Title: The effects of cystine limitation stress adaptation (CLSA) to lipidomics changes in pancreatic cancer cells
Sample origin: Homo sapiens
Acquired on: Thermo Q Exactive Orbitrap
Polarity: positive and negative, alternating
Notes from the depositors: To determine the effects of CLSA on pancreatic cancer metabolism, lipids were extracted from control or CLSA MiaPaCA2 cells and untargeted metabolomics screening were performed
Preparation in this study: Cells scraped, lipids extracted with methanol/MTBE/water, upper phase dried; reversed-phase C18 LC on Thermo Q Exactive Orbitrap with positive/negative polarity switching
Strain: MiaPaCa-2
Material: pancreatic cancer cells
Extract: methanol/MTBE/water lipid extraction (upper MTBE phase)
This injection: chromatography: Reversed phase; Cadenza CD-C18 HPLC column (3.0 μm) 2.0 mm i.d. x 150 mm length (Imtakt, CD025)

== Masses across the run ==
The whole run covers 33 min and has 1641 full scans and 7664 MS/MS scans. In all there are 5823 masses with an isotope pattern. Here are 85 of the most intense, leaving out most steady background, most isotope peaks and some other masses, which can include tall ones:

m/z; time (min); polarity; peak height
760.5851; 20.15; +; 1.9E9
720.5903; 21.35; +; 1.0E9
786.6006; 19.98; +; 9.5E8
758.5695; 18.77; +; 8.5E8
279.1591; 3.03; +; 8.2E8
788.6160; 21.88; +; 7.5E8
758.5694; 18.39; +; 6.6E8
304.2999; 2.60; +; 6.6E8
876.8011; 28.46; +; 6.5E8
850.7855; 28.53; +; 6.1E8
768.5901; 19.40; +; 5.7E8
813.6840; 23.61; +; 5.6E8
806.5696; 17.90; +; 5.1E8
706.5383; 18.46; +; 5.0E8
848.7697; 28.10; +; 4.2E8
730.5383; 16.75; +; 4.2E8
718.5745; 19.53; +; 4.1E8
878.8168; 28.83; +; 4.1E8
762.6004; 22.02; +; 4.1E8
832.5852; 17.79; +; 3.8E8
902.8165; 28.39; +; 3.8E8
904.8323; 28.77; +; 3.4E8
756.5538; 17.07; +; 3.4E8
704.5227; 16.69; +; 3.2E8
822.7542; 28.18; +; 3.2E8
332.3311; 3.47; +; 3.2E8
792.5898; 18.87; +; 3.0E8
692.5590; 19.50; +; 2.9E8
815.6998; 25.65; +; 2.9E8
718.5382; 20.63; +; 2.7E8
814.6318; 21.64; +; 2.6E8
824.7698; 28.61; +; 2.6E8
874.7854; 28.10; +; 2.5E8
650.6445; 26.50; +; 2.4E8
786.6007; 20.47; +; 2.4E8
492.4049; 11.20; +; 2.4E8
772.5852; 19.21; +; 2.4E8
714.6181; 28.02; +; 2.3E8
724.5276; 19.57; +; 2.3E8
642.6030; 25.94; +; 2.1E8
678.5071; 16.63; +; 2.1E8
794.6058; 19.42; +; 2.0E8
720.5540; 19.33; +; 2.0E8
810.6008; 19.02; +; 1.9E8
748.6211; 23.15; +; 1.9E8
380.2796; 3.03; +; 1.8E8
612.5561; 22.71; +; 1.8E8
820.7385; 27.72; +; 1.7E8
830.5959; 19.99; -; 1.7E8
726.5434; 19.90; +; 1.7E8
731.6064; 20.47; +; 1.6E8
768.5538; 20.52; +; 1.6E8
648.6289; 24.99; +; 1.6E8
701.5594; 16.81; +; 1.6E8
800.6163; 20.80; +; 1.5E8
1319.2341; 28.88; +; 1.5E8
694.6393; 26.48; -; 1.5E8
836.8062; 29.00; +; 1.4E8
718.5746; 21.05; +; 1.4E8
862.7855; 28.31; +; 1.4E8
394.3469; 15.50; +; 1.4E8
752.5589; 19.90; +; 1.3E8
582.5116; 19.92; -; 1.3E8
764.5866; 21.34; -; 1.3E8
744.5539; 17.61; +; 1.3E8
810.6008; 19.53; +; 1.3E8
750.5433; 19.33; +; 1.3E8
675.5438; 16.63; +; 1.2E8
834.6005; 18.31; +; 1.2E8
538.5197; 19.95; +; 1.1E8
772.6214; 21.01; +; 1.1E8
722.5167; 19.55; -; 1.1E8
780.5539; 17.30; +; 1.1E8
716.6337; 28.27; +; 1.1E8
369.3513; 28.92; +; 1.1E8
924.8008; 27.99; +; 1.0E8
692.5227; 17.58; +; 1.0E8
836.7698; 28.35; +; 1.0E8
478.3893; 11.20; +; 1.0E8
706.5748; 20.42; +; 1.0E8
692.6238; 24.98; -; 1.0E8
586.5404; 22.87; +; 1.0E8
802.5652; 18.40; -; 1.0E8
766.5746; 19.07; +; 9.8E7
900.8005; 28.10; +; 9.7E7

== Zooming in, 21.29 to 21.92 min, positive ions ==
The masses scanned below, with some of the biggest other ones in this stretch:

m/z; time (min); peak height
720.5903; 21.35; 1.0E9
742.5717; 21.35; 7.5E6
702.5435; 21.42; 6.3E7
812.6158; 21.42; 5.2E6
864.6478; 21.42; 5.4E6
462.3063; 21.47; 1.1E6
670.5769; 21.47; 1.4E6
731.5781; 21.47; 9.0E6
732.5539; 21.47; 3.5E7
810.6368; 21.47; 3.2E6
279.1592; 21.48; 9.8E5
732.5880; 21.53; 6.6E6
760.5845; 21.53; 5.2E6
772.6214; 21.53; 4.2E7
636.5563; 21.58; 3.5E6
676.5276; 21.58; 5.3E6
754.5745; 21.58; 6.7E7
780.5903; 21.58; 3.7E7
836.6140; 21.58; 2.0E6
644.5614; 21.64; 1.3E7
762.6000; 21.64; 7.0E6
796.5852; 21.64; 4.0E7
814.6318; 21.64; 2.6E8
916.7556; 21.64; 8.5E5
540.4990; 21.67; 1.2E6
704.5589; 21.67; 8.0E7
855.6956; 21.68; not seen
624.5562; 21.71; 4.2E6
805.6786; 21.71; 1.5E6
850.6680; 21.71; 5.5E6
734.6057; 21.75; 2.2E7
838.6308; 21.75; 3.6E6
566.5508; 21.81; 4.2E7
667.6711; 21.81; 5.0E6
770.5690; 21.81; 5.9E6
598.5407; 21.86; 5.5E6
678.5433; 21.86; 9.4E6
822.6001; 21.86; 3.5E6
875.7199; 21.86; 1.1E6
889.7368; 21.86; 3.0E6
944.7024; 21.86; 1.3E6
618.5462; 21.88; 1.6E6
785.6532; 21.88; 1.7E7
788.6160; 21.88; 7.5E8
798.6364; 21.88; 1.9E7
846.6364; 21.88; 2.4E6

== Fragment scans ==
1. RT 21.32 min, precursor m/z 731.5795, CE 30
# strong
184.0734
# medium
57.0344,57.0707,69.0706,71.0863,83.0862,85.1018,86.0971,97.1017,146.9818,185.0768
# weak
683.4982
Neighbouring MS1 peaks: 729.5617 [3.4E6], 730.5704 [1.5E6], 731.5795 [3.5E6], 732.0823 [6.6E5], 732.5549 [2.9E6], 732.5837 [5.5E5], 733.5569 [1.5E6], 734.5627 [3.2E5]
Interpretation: Fragments with one fitting formula: 97.1017 C7H13+, 86.0971 C5H12N+, 85.1018 C6H13+, 83.0862 C6H11+, 71.0863 C5H11+, 69.0706 C5H9+.

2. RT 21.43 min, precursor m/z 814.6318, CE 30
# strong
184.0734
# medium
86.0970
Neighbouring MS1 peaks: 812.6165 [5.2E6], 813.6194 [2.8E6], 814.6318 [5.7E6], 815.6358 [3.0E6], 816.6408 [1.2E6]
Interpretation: Level 3: PC 38:2 | C46H88NO8P | [M+H]+.
Peaks: 184.0734: C5H15NO4P+; 86.0970: C5H12N+

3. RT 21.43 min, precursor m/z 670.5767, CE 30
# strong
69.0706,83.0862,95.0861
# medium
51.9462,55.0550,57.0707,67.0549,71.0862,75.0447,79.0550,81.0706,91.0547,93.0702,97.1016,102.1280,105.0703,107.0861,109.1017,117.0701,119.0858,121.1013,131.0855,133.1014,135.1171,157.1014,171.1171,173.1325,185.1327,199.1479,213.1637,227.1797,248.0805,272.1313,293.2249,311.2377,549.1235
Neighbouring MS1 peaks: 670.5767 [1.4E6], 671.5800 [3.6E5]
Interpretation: Ion formula probably C43H76NO4+.
Peaks: 311.2377: C22H31O+; 227.1797: C17H23+; 213.1637: C16H21+; 199.1479: C15H19+; 185.1327: C14H17+; 173.1325: C13H17+; 171.1171: C13H15+; 157.1014: C12H13+; 135.1171: C10H15+; 133.1014: C10H13+; 131.0855: C10H11+; 121.1013: C9H13+; 119.0858: C9H11+; 117.0701: C9H9+; 109.1017: C8H13+; 107.0861: C8H11+; 105.0703: C8H9+; 97.1016: C7H13+; 95.0861: C7H11+; 93.0702: C7H9+; 91.0547: C7H7+; 83.0862: C6H11+; 81.0706: C6H9+; 79.0550: C6H7+; 75.0447: C3H7O2+; 71.0862: C5H11+; 69.0706: C5H9+; 67.0549: C5H7+; 57.0707: C4H9+; 55.0550: C4H7+

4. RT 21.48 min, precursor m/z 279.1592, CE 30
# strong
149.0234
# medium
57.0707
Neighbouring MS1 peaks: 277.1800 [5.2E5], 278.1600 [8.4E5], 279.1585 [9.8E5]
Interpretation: C16H23O4+; most likely C16H22O4 as [M+H]+. No structure assigned. Likely class: Benzene and substituted derivatives.
Peaks: 149.0234: C8H5O3+; 57.0707: C4H9+

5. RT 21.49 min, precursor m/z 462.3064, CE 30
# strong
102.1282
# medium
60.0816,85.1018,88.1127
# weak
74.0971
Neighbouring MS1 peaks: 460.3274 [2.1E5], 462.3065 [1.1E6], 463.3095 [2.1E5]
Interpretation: Tentative formulas, best first: C23H44NO8+, score 0.88. Fragments with one fitting formula: 102.1282 C6H16N+, 88.1127 C5H14N+, 85.1018 C6H13+, 60.0816 C3H10N+.

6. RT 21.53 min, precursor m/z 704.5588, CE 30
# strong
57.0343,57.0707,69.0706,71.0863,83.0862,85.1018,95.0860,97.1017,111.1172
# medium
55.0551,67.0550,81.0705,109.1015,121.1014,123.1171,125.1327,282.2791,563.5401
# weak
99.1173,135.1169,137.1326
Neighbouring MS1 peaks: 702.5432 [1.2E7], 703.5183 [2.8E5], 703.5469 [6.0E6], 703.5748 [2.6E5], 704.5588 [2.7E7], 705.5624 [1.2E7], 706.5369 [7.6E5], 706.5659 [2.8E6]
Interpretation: Lipid PE O-34:1 (C39H78NO7P, [M+H]+); chains and positions are not fixed.
Peaks: 563.5401: C37H71O3+; 282.2791: C18H36NO+; 137.1326: C10H17+; 135.1169: C10H15+; 125.1327: C9H17+; 123.1171: C9H15+; 121.1014: C9H13+; 111.1172: C8H15+; 109.1015: C8H13+; 99.1173: C7H15+; 97.1017: C7H13+; 95.0860: C7H11+; 85.1018: C6H13+; 83.0862: C6H11+; 81.0705: C6H9+; 71.0863: C5H11+; 69.0706: C5H9+; 67.0550: C5H7+; 57.0707: C4H9+; 57.0343: C3H5O+; 55.0551: C4H7+

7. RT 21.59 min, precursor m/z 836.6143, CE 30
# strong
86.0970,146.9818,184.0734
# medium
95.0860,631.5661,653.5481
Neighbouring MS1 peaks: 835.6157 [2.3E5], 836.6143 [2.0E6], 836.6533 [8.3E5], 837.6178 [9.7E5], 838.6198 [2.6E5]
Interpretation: Comes out with scan 2, and together they fit one molecule, C46H88NO8P, as [M+H]+ there and [M+Na]+ here. The ion is then C46H88NNaO8P+.
Peaks: 146.9818: C2H5NaO4P+; 95.0860: C7H11+; 86.0970: C5H12N+

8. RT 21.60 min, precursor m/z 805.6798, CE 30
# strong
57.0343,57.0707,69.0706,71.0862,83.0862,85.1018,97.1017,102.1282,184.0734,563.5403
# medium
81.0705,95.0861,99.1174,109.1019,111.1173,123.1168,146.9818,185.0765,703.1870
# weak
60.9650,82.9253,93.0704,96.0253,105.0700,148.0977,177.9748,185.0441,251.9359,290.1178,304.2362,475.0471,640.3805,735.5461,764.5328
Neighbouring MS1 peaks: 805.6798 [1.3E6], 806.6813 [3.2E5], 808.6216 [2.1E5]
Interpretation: Fragments with one fitting formula: 123.1168 C9H15+, 111.1173 C8H15+, 109.1019 C8H13+, 102.1282 C6H16N+, 99.1174 C7H15+, 97.1017 C7H13+, 95.0861 C7H11+, 85.1018 C6H13+, 83.0862 C6H11+, 81.0705 C6H9+, 71.0862 C5H11+, 69.0706 C5H9+, 57.0707 C4H9+, 57.0343 C3H5O+.

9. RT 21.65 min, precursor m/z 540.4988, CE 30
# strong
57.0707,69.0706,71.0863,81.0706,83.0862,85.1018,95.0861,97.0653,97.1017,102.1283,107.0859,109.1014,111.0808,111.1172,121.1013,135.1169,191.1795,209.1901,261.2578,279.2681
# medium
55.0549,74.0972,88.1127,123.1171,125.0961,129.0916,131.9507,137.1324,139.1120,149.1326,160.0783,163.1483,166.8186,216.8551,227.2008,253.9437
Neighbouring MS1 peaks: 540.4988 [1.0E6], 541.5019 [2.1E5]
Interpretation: Ion formula probably C33H66NO4+.
Peaks: 279.2681: C19H35O+; 261.2578: C19H33+; 227.2008: C14H27O2+; 209.1901: C14H25O+; 191.1795: C14H23+; 163.1483: C12H19+; 149.1326: C11H17+; 139.1120: C9H15O+; 137.1324: C10H17+; 135.1169: C10H15+; 129.0916: C7H13O2+; 125.0961: C8H13O+; 123.1171: C9H15+; 121.1013: C9H13+; 111.1172: C8H15+; 111.0808: C7H11O+; 109.1014: C8H13+; 107.0859: C8H11+; 97.1017: C7H13+; 97.0653: C6H9O+; 95.0861: C7H11+; 85.1018: C6H13+; 83.0862: C6H11+; 81.0706: C6H9+; 71.0863: C5H11+; 69.0706: C5H9+; 57.0707: C4H9+; 55.0549: C4H7+

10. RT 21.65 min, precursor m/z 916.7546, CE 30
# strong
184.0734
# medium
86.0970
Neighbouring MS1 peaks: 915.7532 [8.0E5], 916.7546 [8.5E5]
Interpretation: Tentatively the lipid PC 44:2 (C52H100NO8P, [M+NH4]+). What was isolated is the M+1 isotope of that ion.

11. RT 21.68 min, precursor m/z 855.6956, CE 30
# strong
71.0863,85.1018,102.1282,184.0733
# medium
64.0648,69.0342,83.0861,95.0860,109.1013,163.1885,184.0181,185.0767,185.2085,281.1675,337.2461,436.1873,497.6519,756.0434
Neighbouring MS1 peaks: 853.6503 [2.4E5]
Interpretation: Ion formula probably C49H96N2O7P+.
Peaks: 184.0733: C5H15NO4P+; 109.1013: C8H13+; 102.1282: C6H16N+; 95.0860: C7H11+; 85.1018: C6H13+; 83.0861: C6H11+; 71.0863: C5H11+; 69.0342: C4H5O+

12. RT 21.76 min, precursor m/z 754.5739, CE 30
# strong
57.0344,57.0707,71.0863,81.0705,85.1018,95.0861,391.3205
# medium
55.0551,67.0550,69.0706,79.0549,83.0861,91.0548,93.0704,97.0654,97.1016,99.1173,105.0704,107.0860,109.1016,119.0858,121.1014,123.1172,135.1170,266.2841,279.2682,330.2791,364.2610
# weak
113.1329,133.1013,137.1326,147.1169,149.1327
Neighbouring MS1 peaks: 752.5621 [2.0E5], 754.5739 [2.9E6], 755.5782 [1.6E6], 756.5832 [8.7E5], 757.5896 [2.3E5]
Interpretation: C43H81NO7P+; most likely C43H80NO7P as [M+H]+. No structure assigned. Likely class: Glycerophospholipids.
Peaks: 391.3205: C25H43O3+; 364.2610: C18H39NO4P+; 330.2791: C22H36NO+; 279.2682: C19H35O+; 266.2841: C18H36N+; 149.1327: C11H17+; 147.1169: C11H15+; 137.1326: C10H17+; 135.1170: C10H15+; 133.1013: C10H13+; 123.1172: C9H15+; 121.1014: C9H13+; 119.0858: C9H11+; 113.1329: C8H17+; 109.1016: C8H13+; 107.0860: C8H11+; 105.0704: C8H9+; 99.1173: C7H15+; 97.1016: C7H13+; 97.0654: C6H9O+; 95.0861: C7H11+; 93.0704: C7H9+; 91.0548: C7H7+; 85.1018: C6H13+; 83.0861: C6H11+; 81.0705: C6H9+; 79.0549: C6H7+; 71.0863: C5H11+; 69.0706: C5H9+; 67.0550: C5H7+; 57.0707: C4H9+; 57.0344: C3H5O+; 55.0551: C4H7+

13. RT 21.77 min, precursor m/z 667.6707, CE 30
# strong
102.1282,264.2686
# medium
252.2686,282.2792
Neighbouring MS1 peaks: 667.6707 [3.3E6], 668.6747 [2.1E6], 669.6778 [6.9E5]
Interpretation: Tentatively the lipid Cer 42:1;O2 (C42H83NO3, [M+NH4]+).
Peaks: 282.2792: C18H36NO+; 264.2686: C18H34N+; 252.2686: C17H34N+; 102.1282: C6H16N+

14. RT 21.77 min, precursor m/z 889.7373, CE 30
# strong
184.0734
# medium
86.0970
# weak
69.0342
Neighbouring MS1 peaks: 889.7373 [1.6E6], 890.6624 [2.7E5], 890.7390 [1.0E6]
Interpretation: C50H102N2O8P+; most likely C50H98NO8P as [M+NH4]+. No structure assigned. A better scan would help confirm this.
Peaks: 184.0734: C5H15NO4P+; 86.0970: C5H12N+; 69.0342: C4H5O+

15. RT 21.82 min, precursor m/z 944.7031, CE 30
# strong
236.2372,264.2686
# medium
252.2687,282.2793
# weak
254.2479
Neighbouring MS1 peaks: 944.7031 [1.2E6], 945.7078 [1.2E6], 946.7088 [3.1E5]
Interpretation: Tentatively the lipid Hex2Cer 40:2;O2 (C52H97NO13, [M+H]+).
Peaks: 282.2793: C18H36NO+; 264.2686: C18H34N+; 254.2479: C16H32NO+; 252.2687: C17H34N+; 236.2372: C16H30N+

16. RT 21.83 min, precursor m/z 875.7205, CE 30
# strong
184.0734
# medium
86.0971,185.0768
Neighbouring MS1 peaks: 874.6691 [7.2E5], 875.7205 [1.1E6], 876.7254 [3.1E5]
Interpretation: C49H100N2O8P+; most likely C49H96NO8P as [M+NH4]+. No structure assigned.
Peaks: 184.0734: C5H15NO4P+; 86.0971: C5H12N+

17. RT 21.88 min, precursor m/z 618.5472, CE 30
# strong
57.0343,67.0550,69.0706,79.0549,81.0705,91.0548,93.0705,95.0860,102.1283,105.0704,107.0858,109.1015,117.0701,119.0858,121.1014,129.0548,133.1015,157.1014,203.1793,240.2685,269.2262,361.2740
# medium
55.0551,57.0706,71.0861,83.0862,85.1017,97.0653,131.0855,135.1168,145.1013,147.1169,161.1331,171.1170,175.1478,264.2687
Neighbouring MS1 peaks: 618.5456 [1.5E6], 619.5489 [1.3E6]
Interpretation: Ion formula probably C39H72NO4+.
Peaks: 361.2740: C23H37O3+; 269.2262: C20H29+; 264.2687: C18H34N+; 240.2685: C16H34N+; 203.1793: C15H23+; 175.1478: C13H19+; 171.1170: C13H15+; 161.1331: C12H17+; 157.1014: C12H13+; 147.1169: C11H15+; 145.1013: C11H13+; 135.1168: C10H15+; 133.1015: C10H13+; 131.0855: C10H11+; 129.0548: C6H9O3+; 121.1014: C9H13+; 119.0858: C9H11+; 117.0701: C9H9+; 109.1015: C8H13+; 107.0858: C8H11+; 105.0704: C8H9+; 97.0653: C6H9O+; 95.0860: C7H11+; 93.0705: C7H9+; 91.0548: C7H7+; 85.1017: C6H13+; 83.0862: C6H11+; 81.0705: C6H9+; 79.0549: C6H7+; 71.0861: C5H11+; 69.0706: C5H9+; 67.0550: C5H7+; 57.0706: C4H9+; 57.0343: C3H5O+; 55.0551: C4H7+

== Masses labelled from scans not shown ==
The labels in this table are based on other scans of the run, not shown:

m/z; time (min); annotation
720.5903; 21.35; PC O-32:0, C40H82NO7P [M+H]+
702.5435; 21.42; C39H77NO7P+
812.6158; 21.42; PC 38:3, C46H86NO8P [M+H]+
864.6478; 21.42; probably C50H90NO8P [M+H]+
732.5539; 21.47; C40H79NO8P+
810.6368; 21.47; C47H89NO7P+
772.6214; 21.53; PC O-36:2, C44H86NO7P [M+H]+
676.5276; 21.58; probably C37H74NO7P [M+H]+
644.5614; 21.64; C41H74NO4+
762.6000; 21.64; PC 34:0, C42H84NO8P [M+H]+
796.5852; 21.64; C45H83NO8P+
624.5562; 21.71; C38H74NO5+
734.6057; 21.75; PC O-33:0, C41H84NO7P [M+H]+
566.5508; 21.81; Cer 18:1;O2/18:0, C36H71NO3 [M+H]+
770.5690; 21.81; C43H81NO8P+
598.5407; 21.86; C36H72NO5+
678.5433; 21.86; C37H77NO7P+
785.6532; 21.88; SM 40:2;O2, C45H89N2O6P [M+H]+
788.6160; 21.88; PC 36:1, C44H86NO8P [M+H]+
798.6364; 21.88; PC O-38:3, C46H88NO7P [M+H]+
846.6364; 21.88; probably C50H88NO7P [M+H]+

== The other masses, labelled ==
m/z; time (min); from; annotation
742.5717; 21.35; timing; probably [M+Na]+ of the molecule that gives 720.5903 (PC O-32:0)
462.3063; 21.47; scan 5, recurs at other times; no label (perhaps background, or a peak's tail)
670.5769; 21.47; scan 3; tentatively C43H76NO4+
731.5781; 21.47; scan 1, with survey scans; probably an isotope peak of 730.5745
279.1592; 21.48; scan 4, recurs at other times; probably C16H22O4 [M+H]+ (perhaps background, or a peak's tail)
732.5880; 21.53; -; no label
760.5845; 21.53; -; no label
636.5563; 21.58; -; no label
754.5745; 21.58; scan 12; probably C43H80NO7P [M+H]+
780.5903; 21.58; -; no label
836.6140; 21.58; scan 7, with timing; probably [M+Na]+ of the molecule that gives 814.6318 (PC 38:2)
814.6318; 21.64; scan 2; PC 38:2, C46H88NO8P [M+H]+
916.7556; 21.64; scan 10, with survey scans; probably an isotope peak of 915.7522
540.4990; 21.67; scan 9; tentatively C33H66NO4+
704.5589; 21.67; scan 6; PE O-34:1, C39H78NO7P [M+H]+
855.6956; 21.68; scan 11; tentatively C49H96N2O7P+ (not in the survey scan, so doubtful)
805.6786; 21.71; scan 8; no label
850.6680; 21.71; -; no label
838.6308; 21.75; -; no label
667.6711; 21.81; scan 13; tentatively Cer 42:1;O2, C42H83NO3 [M+NH4]+
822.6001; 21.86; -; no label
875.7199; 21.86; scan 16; probably C49H96NO8P [M+NH4]+
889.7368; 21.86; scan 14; probably C50H98NO8P [M+NH4]+
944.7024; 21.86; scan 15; tentatively Hex2Cer 40:2;O2, C52H97NO13 [M+H]+
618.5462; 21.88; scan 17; tentatively C39H72NO4+

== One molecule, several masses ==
- At 21.35 min, 2 masses probably come from one molecule, PC O-32:0 (C40H82NO7P): 720.5903 [M+H]+ and 742.5717 [M+Na]+.
- At 21.64 min, 2 masses probably come from one molecule, PC 38:2 (C46H88NO8P): 814.6318 [M+H]+ and 836.6140 [M+Na]+.